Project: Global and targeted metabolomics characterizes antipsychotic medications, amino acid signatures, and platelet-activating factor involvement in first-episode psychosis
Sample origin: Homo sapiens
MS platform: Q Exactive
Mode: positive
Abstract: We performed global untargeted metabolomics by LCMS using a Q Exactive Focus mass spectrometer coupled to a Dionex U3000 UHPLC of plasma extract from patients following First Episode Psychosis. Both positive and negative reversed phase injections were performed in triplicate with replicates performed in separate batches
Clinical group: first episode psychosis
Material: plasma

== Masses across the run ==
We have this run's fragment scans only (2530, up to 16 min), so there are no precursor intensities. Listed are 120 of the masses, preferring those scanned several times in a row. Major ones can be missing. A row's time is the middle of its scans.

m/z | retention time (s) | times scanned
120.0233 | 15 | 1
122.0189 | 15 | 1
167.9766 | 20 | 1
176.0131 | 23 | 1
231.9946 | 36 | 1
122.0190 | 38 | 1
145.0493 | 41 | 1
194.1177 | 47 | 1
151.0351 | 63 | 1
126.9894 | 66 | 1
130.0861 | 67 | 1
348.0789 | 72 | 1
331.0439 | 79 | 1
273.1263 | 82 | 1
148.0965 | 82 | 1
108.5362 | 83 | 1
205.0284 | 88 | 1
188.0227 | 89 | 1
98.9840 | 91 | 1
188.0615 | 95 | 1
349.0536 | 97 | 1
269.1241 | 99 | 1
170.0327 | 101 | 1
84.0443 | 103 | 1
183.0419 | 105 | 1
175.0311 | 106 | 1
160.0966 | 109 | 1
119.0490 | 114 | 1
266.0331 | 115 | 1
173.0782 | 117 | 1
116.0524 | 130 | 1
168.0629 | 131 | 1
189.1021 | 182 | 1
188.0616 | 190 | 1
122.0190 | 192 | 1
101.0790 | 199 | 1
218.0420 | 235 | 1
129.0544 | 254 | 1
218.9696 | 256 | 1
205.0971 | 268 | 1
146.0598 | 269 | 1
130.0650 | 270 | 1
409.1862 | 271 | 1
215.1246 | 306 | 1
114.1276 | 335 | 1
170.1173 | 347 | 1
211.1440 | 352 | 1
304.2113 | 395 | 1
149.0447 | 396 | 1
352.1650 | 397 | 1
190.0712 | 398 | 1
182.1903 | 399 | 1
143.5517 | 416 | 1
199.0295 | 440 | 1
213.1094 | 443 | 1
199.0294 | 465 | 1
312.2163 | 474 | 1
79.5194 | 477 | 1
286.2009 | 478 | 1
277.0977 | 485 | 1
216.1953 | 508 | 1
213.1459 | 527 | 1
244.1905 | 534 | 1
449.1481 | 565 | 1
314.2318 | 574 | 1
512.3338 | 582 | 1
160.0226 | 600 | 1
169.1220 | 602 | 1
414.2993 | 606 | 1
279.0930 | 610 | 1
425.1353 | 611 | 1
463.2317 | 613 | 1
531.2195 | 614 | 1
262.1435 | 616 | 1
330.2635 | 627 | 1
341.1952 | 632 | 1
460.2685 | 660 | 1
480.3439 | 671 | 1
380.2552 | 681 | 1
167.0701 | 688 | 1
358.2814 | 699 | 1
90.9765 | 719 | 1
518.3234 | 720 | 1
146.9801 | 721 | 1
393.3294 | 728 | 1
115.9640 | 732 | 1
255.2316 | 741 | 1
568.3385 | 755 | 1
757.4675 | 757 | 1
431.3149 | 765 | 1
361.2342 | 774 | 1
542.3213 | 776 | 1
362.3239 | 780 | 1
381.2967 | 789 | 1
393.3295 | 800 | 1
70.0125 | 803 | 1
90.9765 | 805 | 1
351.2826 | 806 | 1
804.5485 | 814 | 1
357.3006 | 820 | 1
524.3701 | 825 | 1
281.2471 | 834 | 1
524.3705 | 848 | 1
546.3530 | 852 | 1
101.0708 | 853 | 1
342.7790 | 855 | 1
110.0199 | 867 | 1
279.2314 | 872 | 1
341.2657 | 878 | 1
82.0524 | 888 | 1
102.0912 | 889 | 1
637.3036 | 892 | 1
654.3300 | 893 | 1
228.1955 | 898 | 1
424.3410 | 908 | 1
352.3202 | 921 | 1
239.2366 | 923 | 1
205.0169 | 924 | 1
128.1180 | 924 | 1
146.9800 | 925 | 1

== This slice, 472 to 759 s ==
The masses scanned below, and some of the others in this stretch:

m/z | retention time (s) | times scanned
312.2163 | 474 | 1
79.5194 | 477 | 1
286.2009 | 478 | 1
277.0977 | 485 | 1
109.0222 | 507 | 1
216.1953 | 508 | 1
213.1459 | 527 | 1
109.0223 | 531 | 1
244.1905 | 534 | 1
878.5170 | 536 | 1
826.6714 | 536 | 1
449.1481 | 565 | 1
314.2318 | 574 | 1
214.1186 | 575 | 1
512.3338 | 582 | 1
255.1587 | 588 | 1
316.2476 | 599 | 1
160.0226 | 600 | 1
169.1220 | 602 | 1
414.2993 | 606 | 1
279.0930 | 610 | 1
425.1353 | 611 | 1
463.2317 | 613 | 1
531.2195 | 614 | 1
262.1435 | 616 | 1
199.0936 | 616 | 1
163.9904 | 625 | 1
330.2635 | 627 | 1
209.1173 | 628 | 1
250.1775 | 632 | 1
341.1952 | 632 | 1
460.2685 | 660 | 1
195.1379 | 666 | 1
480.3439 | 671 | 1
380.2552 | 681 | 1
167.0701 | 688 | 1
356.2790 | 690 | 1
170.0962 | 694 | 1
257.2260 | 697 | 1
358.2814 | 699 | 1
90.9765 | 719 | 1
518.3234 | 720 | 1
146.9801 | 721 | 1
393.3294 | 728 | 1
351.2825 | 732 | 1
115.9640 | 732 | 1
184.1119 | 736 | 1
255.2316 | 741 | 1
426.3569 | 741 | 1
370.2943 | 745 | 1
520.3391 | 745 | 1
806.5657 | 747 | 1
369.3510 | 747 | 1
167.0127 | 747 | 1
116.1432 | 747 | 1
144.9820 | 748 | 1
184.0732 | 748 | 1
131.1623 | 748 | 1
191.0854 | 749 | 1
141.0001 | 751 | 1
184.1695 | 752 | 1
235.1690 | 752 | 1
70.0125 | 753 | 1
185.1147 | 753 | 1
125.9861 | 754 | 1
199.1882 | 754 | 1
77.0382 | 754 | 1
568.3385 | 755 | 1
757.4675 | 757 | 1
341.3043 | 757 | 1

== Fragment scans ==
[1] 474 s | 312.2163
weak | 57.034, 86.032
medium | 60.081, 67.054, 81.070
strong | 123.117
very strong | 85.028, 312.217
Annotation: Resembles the [M+H]+ spectrum of CAR 10:0 (m/z 316.2482); the precursor differs by -H4. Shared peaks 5, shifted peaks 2. So [M+H]+ of C17H29NO4. Most simply four fewer hydrogens (two more double bonds or rings), position undetermined. The formula is firmer than the structure.
Peaks: 57.034 C3H5O+; 60.081 C3H10N+; 67.054 C5H7+; 81.070 C6H9+; 85.028 C4H5O2+; 312.217 precursor

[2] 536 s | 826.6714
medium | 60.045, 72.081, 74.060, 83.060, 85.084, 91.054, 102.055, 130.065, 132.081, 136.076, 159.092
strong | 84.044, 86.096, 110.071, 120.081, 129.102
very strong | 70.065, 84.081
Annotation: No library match. No formula scored well. Low-mass fragments fit 159.092 C10H11N2+, 136.076 C8H10NO+, 132.081 C9H10N+, 130.065 C9H8N+, 129.102 C6H13N2O+, 120.081 C8H10N+, 110.071 C5H8N3+, 102.055 C4H8NO2+, 91.054 C7H7+, 86.096 C5H12N+, 84.081 C5H10N+, 84.044 C4H6NO+, 83.060 C4H7N2+, 74.060 C3H8NO+, 72.081 C4H10N+, 70.065 C4H8N+, 60.045 C2H6NO+. Possible markers: 120.081 (phenylalanine immonium), 110.071 (histidine immonium), 86.096 (leucine or isoleucine immonium).

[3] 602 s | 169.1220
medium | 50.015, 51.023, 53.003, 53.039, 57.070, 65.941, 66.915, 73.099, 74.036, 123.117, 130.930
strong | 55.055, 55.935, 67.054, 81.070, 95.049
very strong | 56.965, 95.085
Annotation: Ion formula C10H17O2+; adduct and structure open.
Peaks: 50.015 C4H2+•; 51.023 C4H3+; 53.003 C3HO+; 53.039 C4H5+; 55.055 C4H7+; 57.070 C4H9+; 67.054 C5H7+; 81.070 C6H9+ loss of C4H8O2; 95.049 C6H7O+ loss of C4H10O; 95.085 C7H11+ loss of C3H6O2; 123.117 C9H15+ loss of CH2O2

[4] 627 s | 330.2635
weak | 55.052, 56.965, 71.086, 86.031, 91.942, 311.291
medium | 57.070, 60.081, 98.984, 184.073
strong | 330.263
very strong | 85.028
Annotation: Ion formula C18H36NO4+; adduct and structure open. Class: Fatty Acyls.
Peaks: 57.070 C4H9+; 60.081 C3H10N+; 85.028 C4H5O2+; 330.263 precursor

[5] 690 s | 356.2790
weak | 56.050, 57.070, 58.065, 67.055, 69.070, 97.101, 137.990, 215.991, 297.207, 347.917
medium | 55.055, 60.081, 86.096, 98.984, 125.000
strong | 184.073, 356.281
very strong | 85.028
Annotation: [M+H]+ of CAR 13:1, C20H37NO4 (rule-based lipid annotation).
Peaks: 55.055 C4H7+; 56.050 C3H6N+; 58.065 C3H8N+; 60.081 C3H10N+; 67.055 C5H7+; 69.070 C5H9+; 85.028 C4H5O2+; 86.096 C5H12N+; 356.281 precursor

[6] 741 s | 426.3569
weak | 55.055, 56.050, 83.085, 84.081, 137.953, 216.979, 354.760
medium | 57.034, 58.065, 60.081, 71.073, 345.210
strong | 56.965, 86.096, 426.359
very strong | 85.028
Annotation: Ion formula C25H48NO4+; adduct and structure open.
Peaks: 56.050 C3H6N+; 57.034 C3H5O+; 58.065 C3H8N+; 60.081 C3H10N+; 83.085 C6H11+; 85.028 C4H5O2+; 86.096 C5H12N+; 426.359 precursor

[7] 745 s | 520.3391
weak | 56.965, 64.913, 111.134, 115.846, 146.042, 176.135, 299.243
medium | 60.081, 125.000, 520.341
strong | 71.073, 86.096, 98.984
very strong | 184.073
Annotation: Tentative: LPC 18:2 (C26H50NO7P, [M+H]+). Double-bond position and branching are not determined.
Peaks: 86.096 C5H12N+; 98.984 H4O4P+; 125.000 C2H6O4P+; 184.073 C5H15NO4P+; 520.341 precursor

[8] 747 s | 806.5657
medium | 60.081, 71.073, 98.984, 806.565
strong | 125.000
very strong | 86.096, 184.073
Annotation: Probably PC 38:6, C46H80NO8P, as [M+H]+.
Peaks: 60.081 C3H10N+; 86.096 C5H12N+; 98.984 H4O4P+; 125.000 C2H6O4P+; 184.073 C5H15NO4P+; 806.565 precursor

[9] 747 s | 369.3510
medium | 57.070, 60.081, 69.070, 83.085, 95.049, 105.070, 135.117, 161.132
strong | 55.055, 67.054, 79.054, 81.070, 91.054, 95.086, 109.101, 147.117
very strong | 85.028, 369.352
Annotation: Ion formula C27H45+; adduct and structure open. Class: Steroids and steroid derivatives.
Peaks: 55.055 C4H7+; 57.070 C4H9+; 67.054 C5H7+; 69.070 C5H9+; 79.054 C6H7+; 81.070 C6H9+; 83.085 C6H11+; 91.054 C7H7+; 95.086 C7H11+; 105.070 C8H9+; 109.101 C8H13+; 135.117 C10H15+; 147.117 C11H15+; 161.132 C12H17+; 369.352 precursor
Possible structures (probability): 18% Cholestan-3-One, CC(C)CCCC(C)C1CCC2C3CCC4CC(=O)CCC4(C)C3CCC12C as [M+H-H2O]+; 7% 5-beta-cholestan-3-beta,6-beta-diol, CC(C)CCCC(C)C1CCC2C3CC(O)C4CC(O)CCC4(C)C3CCC12C as [M+H-2H2O]+; 6% 5beta-cholestane-3alpha,7alpha-diol, CC(C)CCCC(C)C1CCC2C3C(O)CC4CC(O)CCC4(C)C3CCC12C as [M+H-2H2O]+; 6% 5alpha-Hydroxycholesterol, CC(C)CCCC(C)C1CCC2C3CCC4(O)CC(O)CCC4(C)C3CCC12C as [M+H-2H2O]+; 5% CC(C)CCCC(C)C1CCC2C3CCC4CC(O)CC(O)C4(C)C3CCC12C as [M+H-2H2O]+; 58% not listed

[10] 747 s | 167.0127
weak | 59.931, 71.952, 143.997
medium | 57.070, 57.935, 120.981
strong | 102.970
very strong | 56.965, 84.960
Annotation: Likely inorganic or metal-containing ion.

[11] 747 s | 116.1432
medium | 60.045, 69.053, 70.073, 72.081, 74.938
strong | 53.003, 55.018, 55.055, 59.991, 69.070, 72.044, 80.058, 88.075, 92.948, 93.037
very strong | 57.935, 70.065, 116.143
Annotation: Tentative composition C7H18N+. This scan alone may not settle the call.

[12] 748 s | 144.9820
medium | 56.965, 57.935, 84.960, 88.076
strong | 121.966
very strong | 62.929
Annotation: Likely inorganic or metal-containing ion.

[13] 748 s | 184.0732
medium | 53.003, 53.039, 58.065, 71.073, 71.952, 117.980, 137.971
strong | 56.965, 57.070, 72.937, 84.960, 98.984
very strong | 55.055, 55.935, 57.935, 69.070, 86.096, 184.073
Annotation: Tentative composition C5H15NO4P+. May be an in-source fragment.
Peaks: 53.003 C3HO+; 53.039 C4H5+; 55.055 C4H7+; 57.070 C4H9+; 58.065 C3H8N+; 69.070 C5H9+; 86.096 C5H12N+ loss of H3PO4; 98.984 H4O4P+ loss of C5H11N; 184.073 precursor

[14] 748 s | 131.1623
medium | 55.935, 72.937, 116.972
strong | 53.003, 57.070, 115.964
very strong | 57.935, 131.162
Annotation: Likely inorganic or metal-containing ion. This scan alone may not settle the call.

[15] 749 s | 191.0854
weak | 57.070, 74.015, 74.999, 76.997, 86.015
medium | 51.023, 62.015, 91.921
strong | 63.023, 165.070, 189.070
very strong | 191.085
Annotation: Tentative composition C15H11+.
Peaks: 51.023 C4H3+; 63.023 C5H3+; 165.070 C13H9+ loss of C2H2; 191.085 precursor

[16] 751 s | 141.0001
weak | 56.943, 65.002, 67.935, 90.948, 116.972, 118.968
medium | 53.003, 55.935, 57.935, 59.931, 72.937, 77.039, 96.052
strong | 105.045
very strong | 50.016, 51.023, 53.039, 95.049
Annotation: Ion formula C6H5O2S+; adduct and structure open. Class: Benzene and substituted derivatives.
Peaks: 50.016 C4H2+•; 51.023 C4H3+ loss of C2H2O2S; 53.003 C3HO+ loss of C3H4OS; 53.039 C4H5+ loss of C2O2S; 65.002 C4HO+ loss of C2H4OS; 77.039 C6H5+ loss of O2S

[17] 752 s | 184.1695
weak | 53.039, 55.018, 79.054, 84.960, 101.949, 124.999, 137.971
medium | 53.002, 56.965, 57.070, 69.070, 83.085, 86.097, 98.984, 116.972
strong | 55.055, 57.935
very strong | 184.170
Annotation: Tentative composition C11H22NO+.
Peaks: 53.002 C3HO+; 53.039 C4H5+; 55.018 C3H3O+; 55.055 C4H7+; 57.070 C4H9+; 69.070 C5H9+; 79.054 C6H7+; 83.085 C6H11+; 86.097 C5H12N+ loss of C6H10O; 184.170 precursor

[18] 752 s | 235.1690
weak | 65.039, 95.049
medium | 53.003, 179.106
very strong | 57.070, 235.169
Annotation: Likely 3,5-Ditert-butyl-4-hydroxybenzaldehyde, CC(C)(C)c1cc(C=O)cc(C(C)(C)C)c1O (C15H22O2, [M+H]+).
Peaks: 53.003 C3HO+; 57.070 C4H9+ from *C(C)(C)C; 179.106 C11H15O2+ from *c1cc(C=O)cc(C(C)(C)C)c1O; 235.169 precursor
Possible structures for C15H22O2 [M+H]+ (probability): 83% 3,5-Ditert-butyl-4-hydroxybenzaldehyde, CC(C)(C)c1cc(C=O)cc(C(C)(C)C)c1O; 6% 3,5-Di-tert-butylsalicylaldehyde, CC(C)(C)c1cc(C=O)c(O)c(C(C)(C)C)c1; 11% not listed

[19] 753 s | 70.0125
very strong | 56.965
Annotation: Likely inorganic or metal-containing ion. This scan alone may not settle the call.

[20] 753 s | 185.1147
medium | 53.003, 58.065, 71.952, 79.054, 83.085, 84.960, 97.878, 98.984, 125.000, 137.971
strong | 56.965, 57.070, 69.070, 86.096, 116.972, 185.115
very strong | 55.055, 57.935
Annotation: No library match. No formula scored well. Low-mass fragments fit 57.070 C4H9+.

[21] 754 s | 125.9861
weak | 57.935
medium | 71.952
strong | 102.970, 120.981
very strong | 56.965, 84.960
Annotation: Likely inorganic or metal-containing ion.

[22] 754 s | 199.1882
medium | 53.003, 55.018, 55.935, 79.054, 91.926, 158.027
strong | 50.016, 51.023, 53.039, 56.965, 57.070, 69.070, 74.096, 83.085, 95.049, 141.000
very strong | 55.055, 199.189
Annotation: C12H24NO+; most likely C12H23NO as [M+H]+. No structure assigned. The selected precursor is its M+1 isotope peak.

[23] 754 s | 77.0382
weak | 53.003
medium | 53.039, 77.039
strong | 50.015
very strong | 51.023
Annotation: [M+H-H2O]+ of C6H6O; best candidate, uncertain: Phenol, Oc1ccccc1.
Peaks: 50.015 C4H2+•; 51.023 C4H3+ loss of C2H2; 77.039 precursor
Possible structures for C6H6O [M+H-H2O]+ (probability): 67% Phenol, Oc1ccccc1; 33% not listed

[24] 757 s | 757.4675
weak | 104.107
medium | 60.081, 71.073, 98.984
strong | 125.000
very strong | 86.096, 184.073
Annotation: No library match. No formula scored well. Low-mass fragments fit 86.096 C5H12N+, 60.081 C3H10N+.

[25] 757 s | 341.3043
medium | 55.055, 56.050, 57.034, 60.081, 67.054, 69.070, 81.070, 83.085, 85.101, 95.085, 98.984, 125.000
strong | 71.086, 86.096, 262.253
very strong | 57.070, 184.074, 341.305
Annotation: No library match. No formula scored well. Low-mass fragments fit 95.085 C7H11+, 86.096 C5H12N+, 85.101 C6H13+, 83.085 C6H11+, 81.070 C6H9+, 71.086 C5H11+, 69.070 C5H9+, 67.054 C5H7+, 60.081 C3H10N+, 57.070 C4H9+, 57.034 C3H5O+, 56.050 C3H6N+, 55.055 C4H7+.

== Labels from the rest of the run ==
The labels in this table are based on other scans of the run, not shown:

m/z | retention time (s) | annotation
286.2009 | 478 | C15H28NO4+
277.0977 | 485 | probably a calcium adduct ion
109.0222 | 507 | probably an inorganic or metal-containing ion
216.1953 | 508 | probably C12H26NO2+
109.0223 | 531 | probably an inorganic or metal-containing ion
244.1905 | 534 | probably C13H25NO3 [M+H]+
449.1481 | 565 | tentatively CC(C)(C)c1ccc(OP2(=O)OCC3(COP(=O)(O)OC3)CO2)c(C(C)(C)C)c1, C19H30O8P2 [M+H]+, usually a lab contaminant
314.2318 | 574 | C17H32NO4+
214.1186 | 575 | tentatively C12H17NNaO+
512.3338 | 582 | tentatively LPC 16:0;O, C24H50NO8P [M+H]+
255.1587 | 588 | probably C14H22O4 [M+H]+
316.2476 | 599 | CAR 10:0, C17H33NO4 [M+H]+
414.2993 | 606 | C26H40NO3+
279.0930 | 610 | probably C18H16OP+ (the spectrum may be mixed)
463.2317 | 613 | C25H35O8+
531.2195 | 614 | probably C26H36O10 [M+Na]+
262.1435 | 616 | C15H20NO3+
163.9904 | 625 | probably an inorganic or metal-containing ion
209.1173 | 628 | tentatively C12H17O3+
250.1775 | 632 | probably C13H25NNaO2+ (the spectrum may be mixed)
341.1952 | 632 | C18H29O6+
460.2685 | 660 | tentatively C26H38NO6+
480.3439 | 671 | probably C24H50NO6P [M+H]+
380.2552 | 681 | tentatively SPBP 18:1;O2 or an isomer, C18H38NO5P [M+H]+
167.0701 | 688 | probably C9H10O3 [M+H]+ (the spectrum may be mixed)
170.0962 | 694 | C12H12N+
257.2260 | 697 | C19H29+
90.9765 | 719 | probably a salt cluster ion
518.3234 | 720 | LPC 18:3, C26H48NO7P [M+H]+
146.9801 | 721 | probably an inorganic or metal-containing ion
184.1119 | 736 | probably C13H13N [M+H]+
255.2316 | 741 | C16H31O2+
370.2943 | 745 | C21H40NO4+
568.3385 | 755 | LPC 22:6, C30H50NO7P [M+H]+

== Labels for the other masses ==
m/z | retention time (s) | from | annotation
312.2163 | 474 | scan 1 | probably C17H29NO4 [M+H]+
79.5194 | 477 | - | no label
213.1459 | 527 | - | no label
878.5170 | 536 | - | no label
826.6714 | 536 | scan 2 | no label
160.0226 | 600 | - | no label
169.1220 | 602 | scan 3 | C10H17O2+
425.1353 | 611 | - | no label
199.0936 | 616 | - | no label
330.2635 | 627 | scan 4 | C18H36NO4+
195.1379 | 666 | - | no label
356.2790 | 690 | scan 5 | CAR 13:1, C20H37NO4 [M+H]+
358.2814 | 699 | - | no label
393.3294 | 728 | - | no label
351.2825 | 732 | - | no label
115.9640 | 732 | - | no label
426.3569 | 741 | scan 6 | C25H48NO4+
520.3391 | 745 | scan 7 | tentatively LPC 18:2 or an isomer, C26H50NO7P [M+H]+
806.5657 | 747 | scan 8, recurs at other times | likely PC 38:6, C46H80NO8P [M+H]+ (perhaps background, or a peak's tail)
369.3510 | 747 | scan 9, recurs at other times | C27H45+ (perhaps background, or a peak's tail)
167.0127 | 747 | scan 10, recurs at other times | probably an inorganic or metal-containing ion (perhaps background, or a peak's tail)
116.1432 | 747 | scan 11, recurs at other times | tentatively C7H18N+ (perhaps background, or a peak's tail)
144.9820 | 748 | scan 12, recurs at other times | probably an inorganic or metal-containing ion (perhaps background, or a peak's tail)
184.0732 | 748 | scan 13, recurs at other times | tentatively C5H15NO4P+ (perhaps background, or a peak's tail)
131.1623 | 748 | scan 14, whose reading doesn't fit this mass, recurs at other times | no label (perhaps background, or a peak's tail)
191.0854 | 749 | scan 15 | tentatively C15H11+
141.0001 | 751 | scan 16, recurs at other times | C6H5O2S+ (perhaps background, or a peak's tail)
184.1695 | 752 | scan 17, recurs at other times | tentatively C11H22NO+ (perhaps background, or a peak's tail)
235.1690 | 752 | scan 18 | likely 3,5-Ditert-butyl-4-hydroxybenzaldehyde, C15H22O2 [M+H]+, usually a lab contaminant
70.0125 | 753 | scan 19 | probably an inorganic or metal-containing ion
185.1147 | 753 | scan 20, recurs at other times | no label (perhaps background, or a peak's tail)
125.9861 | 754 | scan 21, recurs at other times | probably an inorganic or metal-containing ion (perhaps background, or a peak's tail)
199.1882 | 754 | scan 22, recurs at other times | perhaps an isotope peak of C12H24NO+ (perhaps background, or a peak's tail)
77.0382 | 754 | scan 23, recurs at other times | tentatively Phenol, C6H6O [M+H-H2O]+ (perhaps background, or a peak's tail)
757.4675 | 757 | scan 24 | no label
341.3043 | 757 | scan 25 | no label